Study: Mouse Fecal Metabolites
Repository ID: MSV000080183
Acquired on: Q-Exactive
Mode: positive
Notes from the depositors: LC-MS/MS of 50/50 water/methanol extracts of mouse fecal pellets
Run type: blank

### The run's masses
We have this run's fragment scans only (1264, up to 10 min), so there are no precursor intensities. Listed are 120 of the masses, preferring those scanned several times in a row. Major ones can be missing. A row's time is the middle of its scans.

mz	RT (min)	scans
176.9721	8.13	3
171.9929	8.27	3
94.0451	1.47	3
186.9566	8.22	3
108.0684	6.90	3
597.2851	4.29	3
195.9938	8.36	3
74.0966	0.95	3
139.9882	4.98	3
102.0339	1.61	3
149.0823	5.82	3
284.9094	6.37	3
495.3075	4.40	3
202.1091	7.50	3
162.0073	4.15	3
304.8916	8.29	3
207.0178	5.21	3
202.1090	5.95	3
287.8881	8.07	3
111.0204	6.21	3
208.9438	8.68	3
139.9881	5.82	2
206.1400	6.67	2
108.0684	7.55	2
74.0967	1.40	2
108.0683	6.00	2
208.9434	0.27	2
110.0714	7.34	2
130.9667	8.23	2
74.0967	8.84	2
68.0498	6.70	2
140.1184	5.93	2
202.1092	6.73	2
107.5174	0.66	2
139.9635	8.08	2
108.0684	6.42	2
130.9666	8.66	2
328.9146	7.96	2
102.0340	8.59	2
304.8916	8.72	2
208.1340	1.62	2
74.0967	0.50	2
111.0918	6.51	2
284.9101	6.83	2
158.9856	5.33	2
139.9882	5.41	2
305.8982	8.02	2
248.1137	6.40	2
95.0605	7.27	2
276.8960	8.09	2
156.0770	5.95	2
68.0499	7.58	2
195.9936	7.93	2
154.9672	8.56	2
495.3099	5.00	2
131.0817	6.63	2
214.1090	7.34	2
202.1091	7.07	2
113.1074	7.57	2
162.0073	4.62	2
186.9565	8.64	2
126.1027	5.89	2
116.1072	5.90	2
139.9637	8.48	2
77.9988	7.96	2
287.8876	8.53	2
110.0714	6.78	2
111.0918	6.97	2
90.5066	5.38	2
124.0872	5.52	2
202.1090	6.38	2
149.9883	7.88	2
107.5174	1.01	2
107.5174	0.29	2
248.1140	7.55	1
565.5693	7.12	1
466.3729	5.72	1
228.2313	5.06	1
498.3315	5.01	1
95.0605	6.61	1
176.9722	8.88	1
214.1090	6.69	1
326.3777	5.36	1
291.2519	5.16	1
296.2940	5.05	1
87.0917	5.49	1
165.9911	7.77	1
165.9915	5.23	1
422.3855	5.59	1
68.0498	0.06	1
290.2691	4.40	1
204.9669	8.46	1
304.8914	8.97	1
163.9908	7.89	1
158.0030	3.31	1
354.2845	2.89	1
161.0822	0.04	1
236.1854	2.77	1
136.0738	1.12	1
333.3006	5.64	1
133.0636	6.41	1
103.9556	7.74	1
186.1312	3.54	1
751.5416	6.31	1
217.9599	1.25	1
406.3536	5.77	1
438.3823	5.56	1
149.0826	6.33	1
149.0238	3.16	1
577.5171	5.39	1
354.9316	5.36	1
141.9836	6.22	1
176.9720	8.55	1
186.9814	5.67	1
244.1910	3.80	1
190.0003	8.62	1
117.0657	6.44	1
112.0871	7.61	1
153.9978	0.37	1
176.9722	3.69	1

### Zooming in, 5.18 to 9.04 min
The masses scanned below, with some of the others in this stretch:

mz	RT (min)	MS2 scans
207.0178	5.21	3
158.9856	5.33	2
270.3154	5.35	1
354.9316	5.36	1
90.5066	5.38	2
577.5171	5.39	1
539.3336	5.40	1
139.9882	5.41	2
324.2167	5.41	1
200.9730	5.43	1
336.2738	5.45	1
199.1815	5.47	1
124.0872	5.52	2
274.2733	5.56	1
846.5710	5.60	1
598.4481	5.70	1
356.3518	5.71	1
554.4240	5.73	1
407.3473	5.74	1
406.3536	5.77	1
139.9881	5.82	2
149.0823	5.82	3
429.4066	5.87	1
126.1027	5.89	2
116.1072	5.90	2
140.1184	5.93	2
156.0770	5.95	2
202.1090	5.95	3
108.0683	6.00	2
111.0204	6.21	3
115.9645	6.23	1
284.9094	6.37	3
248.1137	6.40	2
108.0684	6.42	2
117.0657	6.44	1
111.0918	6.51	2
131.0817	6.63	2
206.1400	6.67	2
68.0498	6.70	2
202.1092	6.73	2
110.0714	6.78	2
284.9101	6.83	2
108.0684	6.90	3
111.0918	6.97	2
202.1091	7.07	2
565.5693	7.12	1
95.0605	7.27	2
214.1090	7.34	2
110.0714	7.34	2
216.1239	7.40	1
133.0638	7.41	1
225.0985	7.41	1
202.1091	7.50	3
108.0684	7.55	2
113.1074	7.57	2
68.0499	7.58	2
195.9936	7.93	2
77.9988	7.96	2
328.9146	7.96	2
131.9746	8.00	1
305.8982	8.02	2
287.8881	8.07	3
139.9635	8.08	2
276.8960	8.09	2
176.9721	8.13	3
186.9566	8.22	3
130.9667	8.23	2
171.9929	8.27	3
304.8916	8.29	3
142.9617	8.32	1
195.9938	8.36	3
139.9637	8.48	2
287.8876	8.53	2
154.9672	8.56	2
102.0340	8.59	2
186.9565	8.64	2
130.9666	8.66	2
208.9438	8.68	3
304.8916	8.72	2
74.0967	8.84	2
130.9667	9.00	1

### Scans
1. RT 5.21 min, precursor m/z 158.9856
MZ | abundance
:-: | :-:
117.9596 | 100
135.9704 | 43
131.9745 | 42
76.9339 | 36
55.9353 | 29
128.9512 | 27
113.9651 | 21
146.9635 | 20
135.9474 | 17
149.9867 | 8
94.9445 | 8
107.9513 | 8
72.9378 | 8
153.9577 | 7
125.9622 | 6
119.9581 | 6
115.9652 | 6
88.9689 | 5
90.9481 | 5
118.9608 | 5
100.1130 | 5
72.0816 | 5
Likely inorganic or metal-containing ion. Confidence 0.80.

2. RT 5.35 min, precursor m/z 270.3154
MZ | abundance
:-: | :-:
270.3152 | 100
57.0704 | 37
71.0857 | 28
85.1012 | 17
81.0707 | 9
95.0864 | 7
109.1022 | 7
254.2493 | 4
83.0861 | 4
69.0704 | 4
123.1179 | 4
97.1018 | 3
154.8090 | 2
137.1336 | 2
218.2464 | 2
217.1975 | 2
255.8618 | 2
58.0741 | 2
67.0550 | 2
Ion formula C18H40N+; adduct and structure open. Confidence 1.00. Likely class: Organonitrogen compounds.
Peak formulas, by exact mass: 57.0704: C4H9+ | 69.0704: C5H9+ | 71.0857: C5H11+ | 83.0861: C6H11+ | 85.1012: C6H13+ | 97.1018: C7H13+ | 270.3152: C18H40N+ (precursor)

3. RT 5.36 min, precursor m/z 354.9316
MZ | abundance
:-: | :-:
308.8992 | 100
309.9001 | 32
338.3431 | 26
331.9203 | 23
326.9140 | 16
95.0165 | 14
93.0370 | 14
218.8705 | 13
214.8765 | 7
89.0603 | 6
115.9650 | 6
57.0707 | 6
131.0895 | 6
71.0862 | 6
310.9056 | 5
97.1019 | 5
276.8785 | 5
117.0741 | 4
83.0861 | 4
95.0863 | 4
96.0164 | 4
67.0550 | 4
Likely inorganic or metal-containing ion. Confidence 0.80.

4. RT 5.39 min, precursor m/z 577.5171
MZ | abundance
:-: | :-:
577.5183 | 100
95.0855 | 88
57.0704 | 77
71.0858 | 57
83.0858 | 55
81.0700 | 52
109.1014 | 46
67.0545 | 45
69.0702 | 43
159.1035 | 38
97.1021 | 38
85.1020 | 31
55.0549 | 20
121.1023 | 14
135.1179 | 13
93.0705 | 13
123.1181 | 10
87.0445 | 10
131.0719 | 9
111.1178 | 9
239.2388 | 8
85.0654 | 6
Tentative composition C37H69O4+.
Peak formulas, by exact mass: 55.0549: C4H7+ | 57.0704: C4H9+ | 67.0545: C5H7+ | 69.0702: C5H9+ | 71.0858: C5H11+ | 81.0700: C6H9+ | 83.0858: C6H11+ | 85.0654: C5H9O+ | 85.1020: C6H13+ | 87.0445: C4H7O2+ | 93.0705: C7H9+ | 95.0855: C7H11+ | 97.1021: C7H13+ | 109.1014: C8H13+ | 111.1178: C8H15+ | 121.1023: C9H13+ | 123.1181: C9H15+ | 135.1179: C10H15+ | 239.2388: C16H31O+ | 577.5183: C37H69O4+ (precursor)

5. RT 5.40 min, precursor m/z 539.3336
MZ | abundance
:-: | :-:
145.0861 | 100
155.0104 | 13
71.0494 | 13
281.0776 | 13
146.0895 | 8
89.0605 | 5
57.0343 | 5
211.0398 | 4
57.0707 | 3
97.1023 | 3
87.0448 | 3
Tentative composition C26H52O9P+.
Peak formulas, by exact mass: 57.0343: C3H5O+ | 71.0494: C4H7O+ | 89.0605: C4H9O2+ | 145.0861: C7H13O3+ | 155.0104: C3H8O5P+ | 281.0776: C10H18O7P+

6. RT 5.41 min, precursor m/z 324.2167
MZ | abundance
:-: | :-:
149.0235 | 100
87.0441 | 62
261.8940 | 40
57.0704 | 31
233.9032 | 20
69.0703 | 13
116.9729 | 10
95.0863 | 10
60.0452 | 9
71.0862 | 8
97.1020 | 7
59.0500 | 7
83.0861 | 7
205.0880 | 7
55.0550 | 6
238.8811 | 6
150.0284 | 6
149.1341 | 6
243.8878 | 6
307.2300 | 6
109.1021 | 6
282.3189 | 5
Ion formula C18H30NO4+; adduct and structure open. Confidence 0.97.
Peak formulas, by exact mass: 55.0550: C4H7+ | 57.0704: C4H9+ | 59.0500: C3H7O+ | 60.0452: C2H6NO+ | 69.0703: C5H9+ | 71.0862: C5H11+ | 83.0861: C6H11+ | 87.0441: C4H7O2+ | 95.0863: C7H11+ | 97.1020: C7H13+ | 109.1021: C8H13+ | 149.0235: C8H5O3+

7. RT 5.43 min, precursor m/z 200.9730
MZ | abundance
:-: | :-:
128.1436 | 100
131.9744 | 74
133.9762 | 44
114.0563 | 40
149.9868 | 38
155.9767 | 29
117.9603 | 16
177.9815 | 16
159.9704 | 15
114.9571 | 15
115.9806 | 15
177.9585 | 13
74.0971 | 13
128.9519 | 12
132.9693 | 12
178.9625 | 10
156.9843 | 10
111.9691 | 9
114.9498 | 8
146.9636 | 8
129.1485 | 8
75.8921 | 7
Likely inorganic or metal-containing ion. Confidence 0.80.

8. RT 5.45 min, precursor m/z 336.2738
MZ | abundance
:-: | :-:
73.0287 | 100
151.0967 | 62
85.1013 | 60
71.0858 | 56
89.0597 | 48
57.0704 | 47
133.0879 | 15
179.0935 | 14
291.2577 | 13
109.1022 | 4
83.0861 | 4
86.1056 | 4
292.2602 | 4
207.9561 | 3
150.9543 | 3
Ion C17H38NO5+, likely [M+NH4]+ of C17H34O5; structure open. Confidence 0.99.
Peak formulas, by exact mass: 57.0704: C4H9+ | 71.0858: C5H11+ | 73.0287: C3H5O2+ | 85.1013: C6H13+ | 109.1022: C8H13+ | 151.0967: C6H15O4+
Chance of each structure for C17H34O5 [M+NH4]+: 0.19 CCCCCCCCCCOCCOCCOCCOC=O (in silico) | 0.81 other

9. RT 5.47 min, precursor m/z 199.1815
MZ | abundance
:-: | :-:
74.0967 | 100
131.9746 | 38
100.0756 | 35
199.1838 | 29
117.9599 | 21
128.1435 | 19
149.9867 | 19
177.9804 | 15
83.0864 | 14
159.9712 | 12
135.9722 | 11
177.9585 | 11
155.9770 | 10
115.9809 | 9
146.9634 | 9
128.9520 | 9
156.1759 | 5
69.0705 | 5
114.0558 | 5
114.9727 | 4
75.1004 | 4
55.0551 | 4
Ion C11H23N2O+, likely [M+H]+ of C11H22N2O; structure open. Confidence 0.87. Likely class: Organic carbonic acids and derivatives.
Peak formulas, by exact mass: 69.0705: C5H9+ | 74.0967: C4H12N+ | 83.0864: C6H11+ | 100.0756: C5H10NO+ (C6H13N lost) | 128.1435: C8H18N+ (C3H5NO lost) | 156.1759: C10H22N+ (HNCO lost)
Chance of each structure for C11H22N2O [M+H]+: 0.15 3-cyclohexyl-1,1-diethylurea, CCN(CC)C(=O)NC1CCCCC1 | 0.03 3-(cyclopentylmethyl)-1,1-diethylurea, CCN(CC)C(=O)NCC1CCCC1 | 0.82 other

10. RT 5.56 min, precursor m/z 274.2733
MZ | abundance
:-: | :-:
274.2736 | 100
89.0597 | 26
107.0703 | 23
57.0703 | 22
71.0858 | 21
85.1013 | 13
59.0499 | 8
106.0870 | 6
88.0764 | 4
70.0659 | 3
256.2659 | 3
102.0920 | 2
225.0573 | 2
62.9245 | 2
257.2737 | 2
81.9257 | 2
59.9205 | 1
Ion formula C16H36NO2+; adduct and structure open. Confidence 1.00.
Peak formulas, by exact mass: 57.0703: C4H9+ | 59.0499: C3H7O+ | 70.0659: C4H8N+ | 71.0858: C5H11+ | 85.1013: C6H13+ | 88.0764: C4H10NO+ | 102.0920: C5H12NO+ | 106.0870: C4H12NO2+ | 256.2659: C16H34NO+ (H2O lost) | 274.2736: C16H36NO2+ (precursor)

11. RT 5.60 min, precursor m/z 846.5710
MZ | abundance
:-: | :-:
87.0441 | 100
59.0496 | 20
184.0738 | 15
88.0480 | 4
Low-mass fragments fit 87.0441 C4H7O2+, 59.0496 C3H7O+.

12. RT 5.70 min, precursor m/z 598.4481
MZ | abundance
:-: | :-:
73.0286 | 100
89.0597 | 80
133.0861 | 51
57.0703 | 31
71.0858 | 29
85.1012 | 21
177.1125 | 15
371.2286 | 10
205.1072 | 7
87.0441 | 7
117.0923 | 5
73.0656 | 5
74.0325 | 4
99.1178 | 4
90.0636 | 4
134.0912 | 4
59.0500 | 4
Ion C30H64NO10+, likely [M+NH4]+ of C30H60O10; structure open. Confidence 0.99. Likely class: Carboxylic acids and derivatives.
Peak formulas, by exact mass: 57.0703: C4H9+ | 71.0858: C5H11+ | 73.0286: C3H5O2+ | 73.0656: C4H9O+ | 85.1012: C6H13+ | 87.0441: C4H7O2+ | 89.0597: C4H9O2+ | 99.1178: C7H15+ | 117.0923: C6H13O2+ | 133.0861: C6H13O3+ | 177.1125: C8H17O4+ | 205.1072: C9H17O5+ | 371.2286: C16H35O9+
Chance of each structure for C30H60O10 [M+NH4]+: 0.18 CCCCCCCCCCCCCOCCOCCOCCOCCOCCOCCOCCOCCOC=O (in silico) | 0.04 CCCCCCCCCCCCCOCCOCCOCCOCCOCCOCCOCCOCCC(=O)O | 0.78 other

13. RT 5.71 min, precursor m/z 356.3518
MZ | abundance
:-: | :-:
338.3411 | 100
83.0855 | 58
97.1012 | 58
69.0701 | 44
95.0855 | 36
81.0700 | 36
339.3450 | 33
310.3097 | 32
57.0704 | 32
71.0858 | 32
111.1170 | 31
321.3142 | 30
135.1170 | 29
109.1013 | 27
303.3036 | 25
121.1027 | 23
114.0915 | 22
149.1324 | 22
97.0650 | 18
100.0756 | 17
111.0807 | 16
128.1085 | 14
Ion C22H46NO2+, likely [M+H]+ of C22H45NO2; structure open. Confidence 0.92. Likely class: Fatty Acyls.
Peak formulas, by exact mass: 57.0704: C4H9+ | 69.0701: C5H9+ | 71.0858: C5H11+ | 81.0700: C6H9+ | 83.0855: C6H11+ | 95.0855: C7H11+ | 97.0650: C6H9O+ | 97.1012: C7H13+ | 100.0756: C5H10NO+ | 109.1013: C8H13+ | 111.0807: C7H11O+ | 111.1170: C8H15+ | 114.0915: C6H12NO+ | 135.1170: C10H15+ | 149.1324: C11H17+ | 303.3036: C22H39+ (2 H2O + NH3 lost) | 310.3097: C20H40NO+ (C2H6O lost) | 321.3142: C22H41O+ (H2O + NH3 lost) | 338.3411: C22H44NO+ (H2O lost)

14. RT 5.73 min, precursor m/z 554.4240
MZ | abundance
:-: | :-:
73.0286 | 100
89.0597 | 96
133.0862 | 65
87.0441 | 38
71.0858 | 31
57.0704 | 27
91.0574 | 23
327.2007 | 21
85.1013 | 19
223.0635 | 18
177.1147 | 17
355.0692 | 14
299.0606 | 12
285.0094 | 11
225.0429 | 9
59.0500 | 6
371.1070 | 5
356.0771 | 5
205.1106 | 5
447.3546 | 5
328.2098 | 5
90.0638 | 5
Ion C28H60NO9+, likely [M+NH4]+ of C28H56O9; structure open. Confidence 0.94.
Peak formulas, by exact mass: 57.0704: C4H9+ | 59.0500: C3H7O+ | 71.0858: C5H11+ | 73.0286: C3H5O2+ | 85.1013: C6H13+ | 87.0441: C4H7O2+ | 89.0597: C4H9O2+ | 133.0862: C6H13O3+ | 177.1147: C11H15NO+• | 327.2007: C14H31O8+
Chance of each structure for C28H56O9 [M+NH4]+: 0.25 CCCCCCCCCCCCCC(=O)OCCOCCOCCOCCOCCOCCOCCO | 0.75 other

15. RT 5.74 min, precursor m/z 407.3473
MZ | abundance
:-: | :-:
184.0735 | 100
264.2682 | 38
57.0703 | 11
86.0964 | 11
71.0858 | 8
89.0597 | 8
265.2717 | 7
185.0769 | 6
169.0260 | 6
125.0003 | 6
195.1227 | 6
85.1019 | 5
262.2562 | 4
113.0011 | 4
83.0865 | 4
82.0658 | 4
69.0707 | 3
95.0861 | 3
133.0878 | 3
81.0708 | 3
Low-mass fragments fit 89.0597 C4H9O2+, 86.0964 C5H12N+, 71.0858 C5H11+, 57.0703 C4H9+.

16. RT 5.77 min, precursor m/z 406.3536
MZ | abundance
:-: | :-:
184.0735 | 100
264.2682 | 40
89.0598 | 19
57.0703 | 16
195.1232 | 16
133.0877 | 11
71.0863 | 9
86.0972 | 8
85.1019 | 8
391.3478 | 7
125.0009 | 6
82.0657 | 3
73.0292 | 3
Low-mass fragments fit 89.0598 C4H9O2+, 86.0972 C5H12N+, 85.1019 C6H13+, 71.0863 C5H11+, 57.0703 C4H9+. Commonly read as 89.0598 (polyethylene glycol unit), though other structures fit.

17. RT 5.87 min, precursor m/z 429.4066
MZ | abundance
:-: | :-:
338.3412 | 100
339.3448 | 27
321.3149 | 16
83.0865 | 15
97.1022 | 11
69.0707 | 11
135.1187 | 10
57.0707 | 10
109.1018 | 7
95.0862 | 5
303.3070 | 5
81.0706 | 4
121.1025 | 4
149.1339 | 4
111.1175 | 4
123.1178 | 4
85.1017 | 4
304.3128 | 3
Ion formula C25H53N2O3+; adduct and structure open. Confidence 0.97.
Peak formulas, by exact mass: 57.0707: C4H9+ | 69.0707: C5H9+ | 81.0706: C6H9+ | 83.0865: C6H11+ | 95.0862: C7H11+ | 97.1022: C7H13+ | 109.1018: C8H13+ | 111.1175: C8H15+ | 121.1025: C9H13+ | 149.1339: C11H17+ | 303.3070: C22H39+ | 321.3149: C22H41O+ | 338.3412: C22H44NO+ (C3H9NO2 lost)

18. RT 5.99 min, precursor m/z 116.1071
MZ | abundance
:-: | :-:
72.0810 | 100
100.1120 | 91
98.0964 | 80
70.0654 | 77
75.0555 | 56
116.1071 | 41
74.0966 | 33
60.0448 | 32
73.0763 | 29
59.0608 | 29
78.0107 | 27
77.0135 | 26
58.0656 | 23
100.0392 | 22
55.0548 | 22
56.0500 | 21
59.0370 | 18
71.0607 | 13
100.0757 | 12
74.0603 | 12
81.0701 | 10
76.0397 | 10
Ion formula C6H14NO+; adduct and structure open. Confidence 1.00.
Peak formulas, by exact mass: 55.0548: C4H7+ (C2H7NO lost) | 56.0500: C3H6N+ (C3H8O lost) | 58.0656: C3H8N+ (C3H6O lost) | 60.0448: C2H6NO+ (C4H8 lost) | 70.0654: C4H8N+ (C2H6O lost) | 72.0810: C4H10N+ (C2H4O lost) | 74.0603: C3H8NO+ (C3H6 lost) | 74.0966: C4H12N+ (C2H2O lost) | 81.0701: C6H9+ (H2O + NH3 lost) | 98.0964: C6H12N+ (H2O lost) | 100.0757: C5H10NO+ (CH4 lost) | 116.1071: C6H14NO+ (precursor)

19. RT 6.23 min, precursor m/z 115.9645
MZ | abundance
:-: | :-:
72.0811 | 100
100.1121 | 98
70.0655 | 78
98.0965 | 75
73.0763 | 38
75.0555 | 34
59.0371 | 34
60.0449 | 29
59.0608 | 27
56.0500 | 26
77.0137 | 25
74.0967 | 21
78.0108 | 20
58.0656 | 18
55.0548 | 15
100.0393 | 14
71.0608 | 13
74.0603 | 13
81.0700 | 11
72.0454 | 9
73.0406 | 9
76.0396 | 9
Unknown.

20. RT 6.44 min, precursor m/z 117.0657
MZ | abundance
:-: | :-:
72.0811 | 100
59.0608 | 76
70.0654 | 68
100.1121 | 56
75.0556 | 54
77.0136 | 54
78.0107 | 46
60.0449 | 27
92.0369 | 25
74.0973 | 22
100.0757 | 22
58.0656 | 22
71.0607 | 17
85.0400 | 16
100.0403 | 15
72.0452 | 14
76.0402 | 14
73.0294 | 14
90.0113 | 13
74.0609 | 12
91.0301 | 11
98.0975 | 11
Ion C4H9N2O2+, likely [M+H]+ of C4H8N2O2; structure open.

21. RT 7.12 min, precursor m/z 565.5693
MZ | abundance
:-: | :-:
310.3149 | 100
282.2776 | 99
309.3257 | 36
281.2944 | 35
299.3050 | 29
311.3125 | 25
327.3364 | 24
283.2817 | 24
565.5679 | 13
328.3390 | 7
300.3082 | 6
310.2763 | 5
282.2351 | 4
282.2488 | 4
Tentative composition C36H73N2O2+. The call may need more than this one scan.

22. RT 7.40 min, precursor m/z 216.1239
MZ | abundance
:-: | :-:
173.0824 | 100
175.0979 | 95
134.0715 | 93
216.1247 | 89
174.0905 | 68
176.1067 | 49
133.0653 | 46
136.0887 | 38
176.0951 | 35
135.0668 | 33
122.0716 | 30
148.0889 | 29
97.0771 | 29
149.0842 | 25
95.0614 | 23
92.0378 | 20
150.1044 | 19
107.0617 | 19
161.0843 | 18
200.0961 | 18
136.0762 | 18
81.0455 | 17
Ion formula C11H14N5+; adduct and structure open. A better scan would help confirm this. Confidence 0.91.
Peak formulas, by exact mass: 81.0455: C4H5N2+ | 92.0378: C5H4N2+• | 95.0614: C5H7N2+ | 97.0771: C5H9N2+ | 107.0617: C6H7N2+ | 122.0716: C6H8N3+ (C5H6N2 lost) | 134.0715: C7H8N3+ (C4H6N2 lost) | 135.0668: C6H7N4+ (C5H7N lost) | 173.0824: C9H9N4+ (C2H5N lost) | 174.0905: C9H10N4+• | 175.0979: C9H11N4+ (C2H3N lost) | 176.1067: C9H12N4+• | 216.1247: C11H14N5+ (precursor)

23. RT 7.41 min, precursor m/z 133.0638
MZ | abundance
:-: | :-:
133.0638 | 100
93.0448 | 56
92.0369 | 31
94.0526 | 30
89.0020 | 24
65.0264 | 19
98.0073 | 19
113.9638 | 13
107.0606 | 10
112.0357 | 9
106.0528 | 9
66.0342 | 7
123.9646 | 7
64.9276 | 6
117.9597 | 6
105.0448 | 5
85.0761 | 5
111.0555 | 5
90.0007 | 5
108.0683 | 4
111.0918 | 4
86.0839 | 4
Losses from the precursor: HCN to 106.0528. Low-mass fragments fit 105.0448 C6H5N2+, 93.0448 C5H5N2+, 66.0342 C4H4N+.

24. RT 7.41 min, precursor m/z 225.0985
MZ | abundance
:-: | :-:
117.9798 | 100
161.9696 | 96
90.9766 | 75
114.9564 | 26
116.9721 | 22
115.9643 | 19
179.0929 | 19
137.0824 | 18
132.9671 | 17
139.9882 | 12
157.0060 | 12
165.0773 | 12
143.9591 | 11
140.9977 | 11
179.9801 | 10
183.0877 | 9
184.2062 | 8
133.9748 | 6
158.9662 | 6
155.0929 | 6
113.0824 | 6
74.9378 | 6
Tentative composition C9H13N4O3+. The call may need more than this one scan. Some main peaks are unassigned, so the spectrum may be mixed.

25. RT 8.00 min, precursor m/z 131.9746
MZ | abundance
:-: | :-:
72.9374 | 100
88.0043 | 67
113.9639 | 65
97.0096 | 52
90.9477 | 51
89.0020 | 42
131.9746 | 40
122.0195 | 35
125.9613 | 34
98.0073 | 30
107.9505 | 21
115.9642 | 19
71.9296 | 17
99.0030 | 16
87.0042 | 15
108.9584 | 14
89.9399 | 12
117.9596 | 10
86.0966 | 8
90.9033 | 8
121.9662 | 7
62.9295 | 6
Likely iron adduct ion: FeC2H6NO2+. Confidence 0.97.

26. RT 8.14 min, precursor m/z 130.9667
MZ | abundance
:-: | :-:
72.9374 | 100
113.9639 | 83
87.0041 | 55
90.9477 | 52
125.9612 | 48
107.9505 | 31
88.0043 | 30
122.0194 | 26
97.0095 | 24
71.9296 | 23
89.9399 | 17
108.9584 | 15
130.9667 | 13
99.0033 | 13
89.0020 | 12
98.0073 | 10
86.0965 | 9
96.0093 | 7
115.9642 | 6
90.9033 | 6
Likely iron adduct ion: FeC2H5NO2+. Confidence 0.97.

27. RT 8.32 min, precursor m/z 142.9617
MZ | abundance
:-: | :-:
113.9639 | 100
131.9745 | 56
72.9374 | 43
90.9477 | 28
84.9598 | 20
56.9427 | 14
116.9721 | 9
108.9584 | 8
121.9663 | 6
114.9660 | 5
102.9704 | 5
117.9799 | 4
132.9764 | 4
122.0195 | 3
Likely inorganic or metal-containing ion. Confidence 0.80.

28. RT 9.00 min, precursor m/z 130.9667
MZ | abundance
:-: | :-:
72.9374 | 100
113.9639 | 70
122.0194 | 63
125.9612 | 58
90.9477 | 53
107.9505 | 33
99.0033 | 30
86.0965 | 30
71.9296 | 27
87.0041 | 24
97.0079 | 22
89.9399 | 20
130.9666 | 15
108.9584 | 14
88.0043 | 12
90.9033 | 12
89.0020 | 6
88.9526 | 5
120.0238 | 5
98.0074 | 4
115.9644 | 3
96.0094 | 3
Likely iron adduct ion: FeC2H5NO2+. Confidence 0.97.

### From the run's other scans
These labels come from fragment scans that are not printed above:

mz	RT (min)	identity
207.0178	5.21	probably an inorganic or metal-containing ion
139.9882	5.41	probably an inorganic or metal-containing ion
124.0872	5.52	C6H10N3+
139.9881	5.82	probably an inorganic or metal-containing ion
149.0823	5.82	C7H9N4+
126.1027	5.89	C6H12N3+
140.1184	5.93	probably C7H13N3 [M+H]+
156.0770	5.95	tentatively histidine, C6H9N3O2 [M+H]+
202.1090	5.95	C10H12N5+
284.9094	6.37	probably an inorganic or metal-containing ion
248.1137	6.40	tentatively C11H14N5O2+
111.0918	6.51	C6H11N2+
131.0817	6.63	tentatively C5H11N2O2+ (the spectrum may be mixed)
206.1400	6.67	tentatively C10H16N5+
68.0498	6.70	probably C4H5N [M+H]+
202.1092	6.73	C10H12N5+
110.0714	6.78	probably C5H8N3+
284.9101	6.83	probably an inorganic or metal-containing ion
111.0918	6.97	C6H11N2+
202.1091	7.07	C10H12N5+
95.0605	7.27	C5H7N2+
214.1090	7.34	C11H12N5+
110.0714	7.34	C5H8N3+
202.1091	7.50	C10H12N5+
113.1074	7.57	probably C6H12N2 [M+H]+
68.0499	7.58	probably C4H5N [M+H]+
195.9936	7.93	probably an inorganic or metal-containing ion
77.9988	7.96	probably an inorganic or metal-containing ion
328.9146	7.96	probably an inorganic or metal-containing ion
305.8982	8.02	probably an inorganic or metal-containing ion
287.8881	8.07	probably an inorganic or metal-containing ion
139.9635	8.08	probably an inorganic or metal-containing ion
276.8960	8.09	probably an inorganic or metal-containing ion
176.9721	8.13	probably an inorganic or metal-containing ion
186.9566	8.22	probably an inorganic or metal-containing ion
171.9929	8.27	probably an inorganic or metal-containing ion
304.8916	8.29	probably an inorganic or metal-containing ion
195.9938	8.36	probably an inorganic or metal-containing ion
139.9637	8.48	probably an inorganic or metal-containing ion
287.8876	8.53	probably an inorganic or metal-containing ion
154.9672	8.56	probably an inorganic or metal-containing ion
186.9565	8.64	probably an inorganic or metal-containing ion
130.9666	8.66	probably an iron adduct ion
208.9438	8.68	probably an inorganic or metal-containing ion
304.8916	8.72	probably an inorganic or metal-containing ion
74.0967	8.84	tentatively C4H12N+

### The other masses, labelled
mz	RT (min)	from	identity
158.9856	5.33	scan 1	probably an inorganic or metal-containing ion
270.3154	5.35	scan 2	C18H40N+
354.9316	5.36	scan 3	probably an inorganic or metal-containing ion
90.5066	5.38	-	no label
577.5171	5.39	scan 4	tentatively C37H69O4+
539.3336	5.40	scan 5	tentatively C26H52O9P+
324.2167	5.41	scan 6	C18H30NO4+
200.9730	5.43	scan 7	probably an inorganic or metal-containing ion
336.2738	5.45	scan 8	probably C17H34O5 [M+NH4]+
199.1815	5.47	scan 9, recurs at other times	probably C11H22N2O [M+H]+ (perhaps background, or a peak's tail)
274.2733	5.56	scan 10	C16H36NO2+
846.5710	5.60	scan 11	no label
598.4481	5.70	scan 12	probably C30H60O10 [M+NH4]+, in a PEG-type series, so probably a contaminant
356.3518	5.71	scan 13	probably C22H45NO2 [M+H]+
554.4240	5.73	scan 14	probably C28H56O9 [M+NH4]+, in a PEG-type series, so probably a contaminant
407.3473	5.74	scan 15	no label
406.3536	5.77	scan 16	no label
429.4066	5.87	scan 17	C25H53N2O3+
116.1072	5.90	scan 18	C6H14NO+
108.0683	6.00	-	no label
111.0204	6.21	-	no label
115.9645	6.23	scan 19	no label
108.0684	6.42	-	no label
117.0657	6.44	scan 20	probably C4H8N2O2 [M+H]+
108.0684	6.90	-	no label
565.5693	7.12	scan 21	tentatively C36H73N2O2+
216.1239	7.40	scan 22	probably C11H14N5+
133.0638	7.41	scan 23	no label
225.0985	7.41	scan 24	tentatively C9H13N4O3+ (the spectrum may be mixed)
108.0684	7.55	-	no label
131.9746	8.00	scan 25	probably an iron adduct ion
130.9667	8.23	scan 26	probably an iron adduct ion
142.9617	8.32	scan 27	probably an inorganic or metal-containing ion
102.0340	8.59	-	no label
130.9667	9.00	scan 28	probably an iron adduct ion